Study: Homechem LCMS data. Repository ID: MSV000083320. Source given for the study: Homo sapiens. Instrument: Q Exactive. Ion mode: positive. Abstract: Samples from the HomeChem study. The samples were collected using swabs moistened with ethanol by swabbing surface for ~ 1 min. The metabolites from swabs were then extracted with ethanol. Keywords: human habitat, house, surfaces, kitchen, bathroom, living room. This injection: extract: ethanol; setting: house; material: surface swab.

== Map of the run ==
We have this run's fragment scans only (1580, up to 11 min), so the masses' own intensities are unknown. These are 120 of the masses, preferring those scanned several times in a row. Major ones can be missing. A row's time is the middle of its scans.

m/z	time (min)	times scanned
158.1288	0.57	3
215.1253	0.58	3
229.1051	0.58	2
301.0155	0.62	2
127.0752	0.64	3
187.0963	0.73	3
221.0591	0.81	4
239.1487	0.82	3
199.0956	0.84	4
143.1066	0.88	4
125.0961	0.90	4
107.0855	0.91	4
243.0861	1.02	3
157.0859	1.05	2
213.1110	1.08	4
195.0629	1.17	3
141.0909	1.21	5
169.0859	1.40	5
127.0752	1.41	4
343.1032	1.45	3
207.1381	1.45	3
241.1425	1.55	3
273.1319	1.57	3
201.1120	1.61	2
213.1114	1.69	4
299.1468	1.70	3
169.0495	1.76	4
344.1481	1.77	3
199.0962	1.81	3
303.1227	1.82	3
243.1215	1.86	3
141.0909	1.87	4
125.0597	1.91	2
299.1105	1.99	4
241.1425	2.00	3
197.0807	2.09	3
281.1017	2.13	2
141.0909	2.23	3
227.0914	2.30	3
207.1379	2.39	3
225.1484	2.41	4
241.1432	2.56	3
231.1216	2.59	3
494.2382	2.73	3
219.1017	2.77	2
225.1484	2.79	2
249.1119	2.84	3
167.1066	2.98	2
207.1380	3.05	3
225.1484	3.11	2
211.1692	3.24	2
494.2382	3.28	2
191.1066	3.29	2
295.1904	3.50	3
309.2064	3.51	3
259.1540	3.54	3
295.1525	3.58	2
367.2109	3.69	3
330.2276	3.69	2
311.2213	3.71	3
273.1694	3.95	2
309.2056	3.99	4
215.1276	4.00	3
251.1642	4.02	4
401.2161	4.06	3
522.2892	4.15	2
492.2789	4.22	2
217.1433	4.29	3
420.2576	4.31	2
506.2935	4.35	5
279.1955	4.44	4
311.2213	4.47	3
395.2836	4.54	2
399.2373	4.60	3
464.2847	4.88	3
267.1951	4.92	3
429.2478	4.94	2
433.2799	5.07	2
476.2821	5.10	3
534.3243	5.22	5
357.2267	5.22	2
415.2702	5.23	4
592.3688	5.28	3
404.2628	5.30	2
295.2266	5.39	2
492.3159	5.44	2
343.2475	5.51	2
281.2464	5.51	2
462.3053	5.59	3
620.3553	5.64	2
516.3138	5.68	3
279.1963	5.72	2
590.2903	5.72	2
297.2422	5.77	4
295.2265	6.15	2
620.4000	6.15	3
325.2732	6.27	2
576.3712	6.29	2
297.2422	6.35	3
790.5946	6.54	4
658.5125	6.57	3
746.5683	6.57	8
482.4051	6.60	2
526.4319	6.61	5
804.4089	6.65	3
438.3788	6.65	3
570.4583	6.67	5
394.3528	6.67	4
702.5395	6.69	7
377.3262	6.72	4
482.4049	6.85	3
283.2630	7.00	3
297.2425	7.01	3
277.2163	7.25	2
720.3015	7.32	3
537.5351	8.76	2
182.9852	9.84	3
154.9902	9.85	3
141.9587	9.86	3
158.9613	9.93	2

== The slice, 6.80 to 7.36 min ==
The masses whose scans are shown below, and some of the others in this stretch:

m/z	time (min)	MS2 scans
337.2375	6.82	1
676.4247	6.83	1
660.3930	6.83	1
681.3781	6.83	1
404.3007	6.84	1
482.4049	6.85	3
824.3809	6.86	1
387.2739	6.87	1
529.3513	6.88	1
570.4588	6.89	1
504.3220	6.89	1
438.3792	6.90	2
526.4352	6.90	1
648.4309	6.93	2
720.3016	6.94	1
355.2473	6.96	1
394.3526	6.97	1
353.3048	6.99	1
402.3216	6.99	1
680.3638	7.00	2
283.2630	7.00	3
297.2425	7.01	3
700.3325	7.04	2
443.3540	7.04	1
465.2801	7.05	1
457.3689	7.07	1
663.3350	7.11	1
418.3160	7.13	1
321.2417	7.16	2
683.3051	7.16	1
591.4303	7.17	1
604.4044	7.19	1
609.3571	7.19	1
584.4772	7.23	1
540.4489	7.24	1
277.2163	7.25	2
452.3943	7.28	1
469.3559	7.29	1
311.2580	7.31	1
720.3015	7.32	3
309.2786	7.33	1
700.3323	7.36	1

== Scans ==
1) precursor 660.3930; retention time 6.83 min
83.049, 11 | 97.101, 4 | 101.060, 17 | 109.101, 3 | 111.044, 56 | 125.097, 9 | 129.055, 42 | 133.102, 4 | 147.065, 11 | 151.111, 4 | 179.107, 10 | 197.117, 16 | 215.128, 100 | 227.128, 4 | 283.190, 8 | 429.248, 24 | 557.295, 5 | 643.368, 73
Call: C33H58NO12+; most likely C33H54O12 as [M+NH4]+. No structure assigned. Estimated probability 0.87.
Candidates for C33H54O12 [M+NH4]+, with the chance of each: CC1(C)COC(=O)CCCCC(=O)OCC(C)(C)COC(=O)CCCCC(=O)OCC(C)(C)COC(=O)CCCCC(=O)OC1 (50%); O=C1CCCCC(=O)OCCCCCOC(=O)CCCCC(=O)OCCCCCOC(=O)CCCCC(=O)OCCCCCO1 (in silico) (4%); none of these (46%)
Peak formulas, by exact mass: 643.368 C33H55O12+; 557.295 C28H45O11+; 429.248 C22H37O8+; 283.190 C16H27O4+; 215.128 C11H19O4+; 197.117 C11H17O3+; 179.107 C11H15O2+; 151.111 C10H15O+; 147.065 C6H11O4+; 129.055 C6H9O3+; 111.044 C6H7O2+; 101.060 C5H9O2+; 83.049 C5H7O+

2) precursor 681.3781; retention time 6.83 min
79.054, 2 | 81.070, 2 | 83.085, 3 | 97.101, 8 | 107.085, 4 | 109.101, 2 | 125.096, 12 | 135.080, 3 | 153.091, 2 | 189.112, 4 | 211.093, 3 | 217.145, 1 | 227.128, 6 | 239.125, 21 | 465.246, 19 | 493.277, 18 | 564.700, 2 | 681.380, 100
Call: Tentative composition C34H58NaO12+. This ion alone may not settle the call. Estimated probability 0.72.
Peak formulas, by exact mass: 681.380 precursor; 465.246 C23H38NaO8+; 239.125 C11H20NaO4+; 227.128 C12H19O4+; 211.093 C9H16NaO4+; 189.112 C9H17O4+; 153.091 C9H13O2+; 109.101 C8H13+; 107.085 C8H11+; 97.101 C7H13+; 83.085 C6H11+; 81.070 C6H9+; 79.054 C6H7+

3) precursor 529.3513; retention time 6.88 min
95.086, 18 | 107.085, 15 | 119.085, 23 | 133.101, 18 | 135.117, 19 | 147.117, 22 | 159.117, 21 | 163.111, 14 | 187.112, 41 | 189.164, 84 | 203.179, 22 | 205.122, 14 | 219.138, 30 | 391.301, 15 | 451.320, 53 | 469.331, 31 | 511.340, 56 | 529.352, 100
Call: Tentative composition C30H50NaO6+. This scan alone may not settle the call. Estimated probability 0.81.
Peak formulas, by exact mass: 529.352 precursor; 511.340 C30H48NaO5+; 469.331 C30H45O4+; 391.301 C28H39O+; 219.138 C14H19O2+; 205.122 C13H17O2+; 203.179 C15H23+; 189.164 C14H21+; 187.112 C13H15O+; 163.111 C11H15O+; 159.117 C12H15+; 147.117 C11H15+; 135.117 C10H15+; 133.101 C10H13+; 119.085 C9H11+; 107.085 C8H11+; 95.086 C7H11+

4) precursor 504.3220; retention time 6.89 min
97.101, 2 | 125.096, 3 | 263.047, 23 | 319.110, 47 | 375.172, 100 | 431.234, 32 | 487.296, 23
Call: Tentatively CC(C)(C)c1cc2c(c(C(C)(C)C)c1)OP(=O)(O)Oc1c(cc(C(C)(C)C)cc1C(C)(C)C)C2 (C29H43O4P, [M+NH4]+). Estimated probability 0.63.
Candidates for C29H43O4P [M+NH4]+, with the chance of each: CC(C)(C)c1cc2c(c(C(C)(C)C)c1)OP(=O)(O)Oc1c(cc(C(C)(C)C)cc1C(C)(C)C)C2 (63%); none of these (37%)
Peak formulas, by exact mass: 487.296 C29H44O4P+; 431.234 C25H36O4P+; 375.172 C21H28O4P+; 319.110 C17H20O4P+; 263.047 C13H12O4P+

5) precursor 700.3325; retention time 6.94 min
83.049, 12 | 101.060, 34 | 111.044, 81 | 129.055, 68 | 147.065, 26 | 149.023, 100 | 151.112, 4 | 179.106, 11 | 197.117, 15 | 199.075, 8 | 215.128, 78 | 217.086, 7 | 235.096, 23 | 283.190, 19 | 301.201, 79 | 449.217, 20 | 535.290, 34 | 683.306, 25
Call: C37H50NO12+; most likely C37H46O12 as [M+NH4]+. No structure assigned. Estimated probability 0.73.
Candidates for C37H46O12 [M+NH4]+, with the chance of each: CC1(C)COC(=O)CCCCC(=O)OCC(C)(C)COC(=O)c2ccccc2C(=O)OCC(C)(C)COC(=O)c2ccccc2C(=O)OC1 (in silico) (16%); none of these (84%)
Peak formulas, by exact mass: 683.306 C37H47O12+; 535.290 C29H43O9+; 449.217 C24H33O8+; 301.201 C16H29O5+; 283.190 C16H27O4+; 235.096 C13H15O4+; 217.086 C13H13O3+; 215.128 C11H19O4+; 199.075 C13H11O2+; 197.117 C11H17O3+; 179.106 C11H15O2+; 151.112 C10H15O+; 149.023 C8H5O3+; 147.065 C6H11O4+; 129.055 C6H9O3+; 111.044 C6H7O2+; 101.060 C5H9O2+; 83.049 C5H7O+

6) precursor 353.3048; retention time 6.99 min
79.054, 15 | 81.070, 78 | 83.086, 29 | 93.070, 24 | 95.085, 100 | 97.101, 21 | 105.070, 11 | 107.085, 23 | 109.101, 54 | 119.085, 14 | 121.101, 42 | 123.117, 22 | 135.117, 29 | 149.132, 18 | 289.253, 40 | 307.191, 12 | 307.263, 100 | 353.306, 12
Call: Tentatively the lipid FA 20:2;O ethyl ester (C22H40O3, [M+H]+). Estimated probability 0.75.
Peak formulas, by exact mass: 353.306 precursor; 307.263 C20H35O2+; 289.253 C20H33O+; 149.132 C11H17+; 135.117 C10H15+; 123.117 C9H15+; 119.085 C9H11+; 109.101 C8H13+; 107.085 C8H11+; 105.070 C8H9+; 97.101 C7H13+; 95.085 C7H11+; 93.070 C7H9+; 83.086 C6H11+; 81.070 C6H9+; 79.054 C6H7+

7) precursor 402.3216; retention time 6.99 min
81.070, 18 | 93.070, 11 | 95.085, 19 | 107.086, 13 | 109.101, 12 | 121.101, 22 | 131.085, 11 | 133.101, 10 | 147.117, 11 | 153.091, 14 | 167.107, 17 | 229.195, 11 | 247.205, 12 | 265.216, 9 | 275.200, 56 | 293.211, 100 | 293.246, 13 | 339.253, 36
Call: C22H44NO5+; most likely C22H40O5 as [M+NH4]+. No structure assigned. Estimated probability 0.81.
Peak formulas, by exact mass: 339.253 C20H35O4+; 293.246 C19H33O2+; 167.107 C10H15O2+; 153.091 C9H13O2+; 147.117 C11H15+; 133.101 C10H13+; 131.085 C10H11+; 109.101 C8H13+; 107.086 C8H11+; 95.085 C7H11+; 93.070 C7H9+; 81.070 C6H9+

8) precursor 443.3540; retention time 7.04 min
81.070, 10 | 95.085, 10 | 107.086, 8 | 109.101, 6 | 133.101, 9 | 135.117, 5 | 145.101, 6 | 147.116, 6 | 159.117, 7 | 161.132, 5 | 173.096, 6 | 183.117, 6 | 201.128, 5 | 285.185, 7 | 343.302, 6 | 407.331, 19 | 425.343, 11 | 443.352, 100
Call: Tentative composition C29H47O3+. This scan alone may not settle the call. Estimated probability 0.60.
Peak formulas, by exact mass: 443.352 precursor; 407.331 C29H43O+; 285.185 C19H25O2+; 201.128 C14H17O+; 183.117 C14H15+; 173.096 C12H13O+; 161.132 C12H17+; 159.117 C12H15+; 147.116 C11H15+; 145.101 C11H13+; 135.117 C10H15+; 133.101 C10H13+; 109.101 C8H13+; 107.086 C8H11+; 95.085 C7H11+; 81.070 C6H9+

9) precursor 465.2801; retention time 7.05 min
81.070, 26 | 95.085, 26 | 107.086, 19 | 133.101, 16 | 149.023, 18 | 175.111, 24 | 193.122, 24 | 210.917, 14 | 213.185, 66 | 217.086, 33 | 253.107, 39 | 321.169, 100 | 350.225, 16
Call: Low-mass fragments fit 133.101 C10H13+, 107.086 C8H11+, 95.085 C7H11+, 81.070 C6H9+. Tentative formulas, best first: C21H41N2O9+, score 0.45.

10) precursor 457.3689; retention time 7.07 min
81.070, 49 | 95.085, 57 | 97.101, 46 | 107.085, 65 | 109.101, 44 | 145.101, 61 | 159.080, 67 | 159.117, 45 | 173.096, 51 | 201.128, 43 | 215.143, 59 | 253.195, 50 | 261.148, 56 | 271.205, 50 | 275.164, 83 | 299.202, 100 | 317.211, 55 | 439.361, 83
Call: The ion is C30H49O3+. Estimated probability 1.00.
Peak formulas, by exact mass: 317.211 C20H29O3+; 275.164 C17H23O3+; 271.205 C19H27O+; 261.148 C16H21O3+; 253.195 C19H25+; 215.143 C15H19O+; 201.128 C14H17O+; 173.096 C12H13O+; 159.117 C12H15+; 159.080 C11H11O+; 145.101 C11H13+; 109.101 C8H13+; 107.085 C8H11+; 97.101 C7H13+; 95.085 C7H11+; 81.070 C6H9+

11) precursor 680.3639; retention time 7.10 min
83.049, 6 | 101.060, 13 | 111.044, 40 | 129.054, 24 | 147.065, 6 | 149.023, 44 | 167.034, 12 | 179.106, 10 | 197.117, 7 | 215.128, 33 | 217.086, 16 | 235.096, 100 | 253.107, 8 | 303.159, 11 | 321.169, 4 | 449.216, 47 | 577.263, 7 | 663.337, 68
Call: Tentative composition C35H54NO12+. Estimated probability 0.51.
Peak formulas, by exact mass: 663.337 C35H51O12+; 577.263 C30H41O11+; 449.216 C24H33O8+; 303.159 C18H23O4+; 253.107 C13H17O5+; 235.096 C13H15O4+; 217.086 C13H13O3+; 215.128 C11H19O4+; 197.117 C11H17O3+; 179.106 C11H15O2+; 167.034 C8H7O4+; 149.023 C8H5O3+; 147.065 C6H11O4+; 129.054 C6H9O3+; 111.044 C6H7O2+; 101.060 C5H9O2+; 83.049 C5H7O+

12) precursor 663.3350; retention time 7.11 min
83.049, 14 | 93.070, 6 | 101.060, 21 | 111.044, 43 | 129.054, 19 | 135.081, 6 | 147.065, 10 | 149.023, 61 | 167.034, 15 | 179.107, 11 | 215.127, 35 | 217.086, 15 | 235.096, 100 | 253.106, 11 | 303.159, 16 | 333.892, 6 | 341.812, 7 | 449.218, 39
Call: Low-mass fragments fit 129.054 C6H9O3+, 111.044 C6H7O2+, 101.060 C5H9O2+, 93.070 C7H9+, 83.049 C5H7O+. Tentative formulas, best first: C35H51O12+, score 0.16.

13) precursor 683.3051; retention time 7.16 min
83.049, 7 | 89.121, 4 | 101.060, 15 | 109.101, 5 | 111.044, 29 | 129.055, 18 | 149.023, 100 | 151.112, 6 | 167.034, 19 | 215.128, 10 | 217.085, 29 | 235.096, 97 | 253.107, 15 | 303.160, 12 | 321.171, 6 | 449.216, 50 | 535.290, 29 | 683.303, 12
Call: Tentative formulas, best first: C37H47O12+, score 0.68; C30H52O15P+, score 0.10. If right, neutral C37H46O12, [M+H]+. Assuming C37H47O12+: assigned ions: 535.290 C29H43O9+, 449.216 C24H33O8+, 321.171 C18H25O5+, 303.160 C18H23O4+, 253.107 C13H17O5+, 235.096 C13H15O4+, 217.085 C13H13O3+, 215.128 C11H19O4+, 167.034 C8H7O4+, 151.112 C10H15O+, 149.023 C8H5O3+, 129.055 C6H9O3+, 111.044 C6H7O2+, 109.101 C8H13+, 101.060 C5H9O2+, 83.049 C5H7O+.

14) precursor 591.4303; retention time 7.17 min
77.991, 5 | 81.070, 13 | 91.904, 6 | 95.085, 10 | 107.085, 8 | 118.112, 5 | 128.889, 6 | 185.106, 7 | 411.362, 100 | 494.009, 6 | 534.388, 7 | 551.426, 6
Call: Tentative composition C31H60NO9+. What was isolated is the M+1 isotope of that ion. Estimated probability 0.55.

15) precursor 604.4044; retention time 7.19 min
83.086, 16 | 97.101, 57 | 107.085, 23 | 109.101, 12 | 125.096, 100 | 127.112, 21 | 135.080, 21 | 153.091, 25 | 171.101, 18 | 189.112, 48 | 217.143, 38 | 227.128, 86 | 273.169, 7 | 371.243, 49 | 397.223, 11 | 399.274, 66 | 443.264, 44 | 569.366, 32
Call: C31H58NO10+; most likely C31H54O10 as [M+NH4]+. No structure assigned. Estimated probability 0.81.
Peak formulas, by exact mass: 569.366 C31H53O9+; 443.264 C23H39O8+; 399.274 C22H39O6+; 371.243 C20H35O6+; 273.169 C14H25O5+; 227.128 C12H19O4+; 217.143 C11H21O4+; 189.112 C9H17O4+; 171.101 C9H15O3+; 153.091 C9H13O2+; 127.112 C8H15O+; 109.101 C8H13+; 107.085 C8H11+; 97.101 C7H13+; 83.086 C6H11+

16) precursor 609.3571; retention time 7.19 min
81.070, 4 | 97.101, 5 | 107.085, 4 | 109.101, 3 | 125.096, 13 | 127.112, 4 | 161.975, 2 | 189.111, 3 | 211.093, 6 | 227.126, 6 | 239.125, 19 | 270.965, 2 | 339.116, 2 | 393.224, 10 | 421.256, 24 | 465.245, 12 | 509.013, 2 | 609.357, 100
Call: Low-mass fragments fit 127.112 C8H15O+, 109.101 C8H13+, 107.085 C8H11+, 97.101 C7H13+, 81.070 C6H9+.

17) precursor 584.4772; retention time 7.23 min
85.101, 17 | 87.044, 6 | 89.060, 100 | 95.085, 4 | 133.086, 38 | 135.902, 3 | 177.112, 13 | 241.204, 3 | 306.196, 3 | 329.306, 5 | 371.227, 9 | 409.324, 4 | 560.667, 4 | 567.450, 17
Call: Neutral losses: NH3 to 567.450. Low-mass fragments fit 133.086 C6H13O3+, 89.060 C4H9O2+, 87.044 C4H7O2+, 85.101 C6H13+. Commonly read as 133.086 (polyethylene glycol unit), 89.060 (polyethylene glycol unit), though other structures fit.

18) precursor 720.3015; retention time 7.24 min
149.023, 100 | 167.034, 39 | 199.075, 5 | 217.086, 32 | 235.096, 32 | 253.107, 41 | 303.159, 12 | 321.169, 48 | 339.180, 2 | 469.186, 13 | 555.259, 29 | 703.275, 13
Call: Tentative composition C39H46NO12+. Estimated probability 0.57.
Peak formulas, by exact mass: 703.275 C39H43O12+; 555.259 C31H39O9+; 469.186 C26H29O8+; 321.169 C18H25O5+; 303.159 C18H23O4+; 253.107 C13H17O5+; 235.096 C13H15O4+; 217.086 C13H13O3+; 199.075 C13H11O2+; 167.034 C8H7O4+; 149.023 C8H5O3+

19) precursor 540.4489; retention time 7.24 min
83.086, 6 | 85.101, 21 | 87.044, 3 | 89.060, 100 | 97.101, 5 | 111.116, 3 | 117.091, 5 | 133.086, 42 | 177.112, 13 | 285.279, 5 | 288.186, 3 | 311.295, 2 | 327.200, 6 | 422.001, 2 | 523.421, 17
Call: [M+NH4]+ of C28H58O8; a weak lead is CCCCCCCCCCCCCCOCCOCCOCCOCCOCCOCCOCCO or something close to it. Estimated probability 0.52. Likely class: Organooxygen compounds.
Peak formulas, by exact mass: 523.421 C28H59O8+; 327.200 C14H31O8+; 285.279 C18H37O2+; 117.091 C6H13O2+; 97.101 C7H13+; 85.101 C6H13+; 83.086 C6H11+

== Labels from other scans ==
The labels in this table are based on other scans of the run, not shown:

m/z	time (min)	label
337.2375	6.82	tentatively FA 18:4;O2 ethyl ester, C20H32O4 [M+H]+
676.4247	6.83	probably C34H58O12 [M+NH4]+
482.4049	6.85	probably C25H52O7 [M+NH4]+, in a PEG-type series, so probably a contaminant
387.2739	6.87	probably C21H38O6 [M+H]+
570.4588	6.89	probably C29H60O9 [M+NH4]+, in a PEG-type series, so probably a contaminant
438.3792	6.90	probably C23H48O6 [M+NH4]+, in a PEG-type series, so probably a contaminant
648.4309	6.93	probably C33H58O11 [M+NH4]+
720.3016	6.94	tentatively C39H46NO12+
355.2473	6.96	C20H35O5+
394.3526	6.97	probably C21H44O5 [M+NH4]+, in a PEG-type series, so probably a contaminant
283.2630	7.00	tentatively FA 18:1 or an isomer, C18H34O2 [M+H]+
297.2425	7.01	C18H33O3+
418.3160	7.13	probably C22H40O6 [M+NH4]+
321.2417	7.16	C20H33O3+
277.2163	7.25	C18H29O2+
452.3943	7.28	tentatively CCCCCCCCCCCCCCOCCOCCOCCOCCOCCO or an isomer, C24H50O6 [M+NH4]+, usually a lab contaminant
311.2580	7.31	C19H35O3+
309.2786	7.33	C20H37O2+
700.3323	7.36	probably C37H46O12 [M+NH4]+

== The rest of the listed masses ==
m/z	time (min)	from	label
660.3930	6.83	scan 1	probably C33H54O12 [M+NH4]+
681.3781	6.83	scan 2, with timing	probably [M+Na]+ of the molecule that gives 676.4247 (C34H58O12)
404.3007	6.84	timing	probably [M+NH4]+ of the molecule that gives 387.2739 (C21H38O6)
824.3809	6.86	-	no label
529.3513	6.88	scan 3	tentatively C30H50NaO6+
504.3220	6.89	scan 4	tentatively CC(C)(C)c1cc2c(c(C(C)(C)C)c1)OP(=O)(O)Oc1c(cc(C(C)(C)C)cc1C(C)(C)C)C2, C29H43O4P [M+NH4]+, usually a lab contaminant
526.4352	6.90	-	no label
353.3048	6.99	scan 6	tentatively FA 20:2;O ethyl ester, C22H40O3 [M+H]+
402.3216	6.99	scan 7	probably C22H40O5 [M+NH4]+
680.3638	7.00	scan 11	tentatively C35H54NO12+
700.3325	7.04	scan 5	probably C37H46O12 [M+NH4]+
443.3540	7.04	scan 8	tentatively C29H47O3+
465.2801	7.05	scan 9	no label
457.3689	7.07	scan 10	C30H49O3+
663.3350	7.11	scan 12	no label
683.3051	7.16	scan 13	no label
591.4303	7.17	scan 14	perhaps an isotope peak of C31H60NO9+
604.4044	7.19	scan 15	probably C31H54O10 [M+NH4]+
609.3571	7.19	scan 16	no label
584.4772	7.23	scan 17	no label
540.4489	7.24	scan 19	tentatively CCCCCCCCCCCCCCOCCOCCOCCOCCOCCOCCOCCO or an isomer, C28H58O8 [M+NH4]+, usually a lab contaminant
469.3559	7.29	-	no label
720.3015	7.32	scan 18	tentatively C39H46NO12+

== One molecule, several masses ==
- At 6.83 min, 2 masses probably come from one molecule, C34H58O12: 676.4247 [M+NH4]+ and 681.3781 [M+Na]+.
- At 6.87 min, 2 masses probably come from one molecule, C21H38O6: 387.2739 [M+H]+ and 404.3007 [M+NH4]+.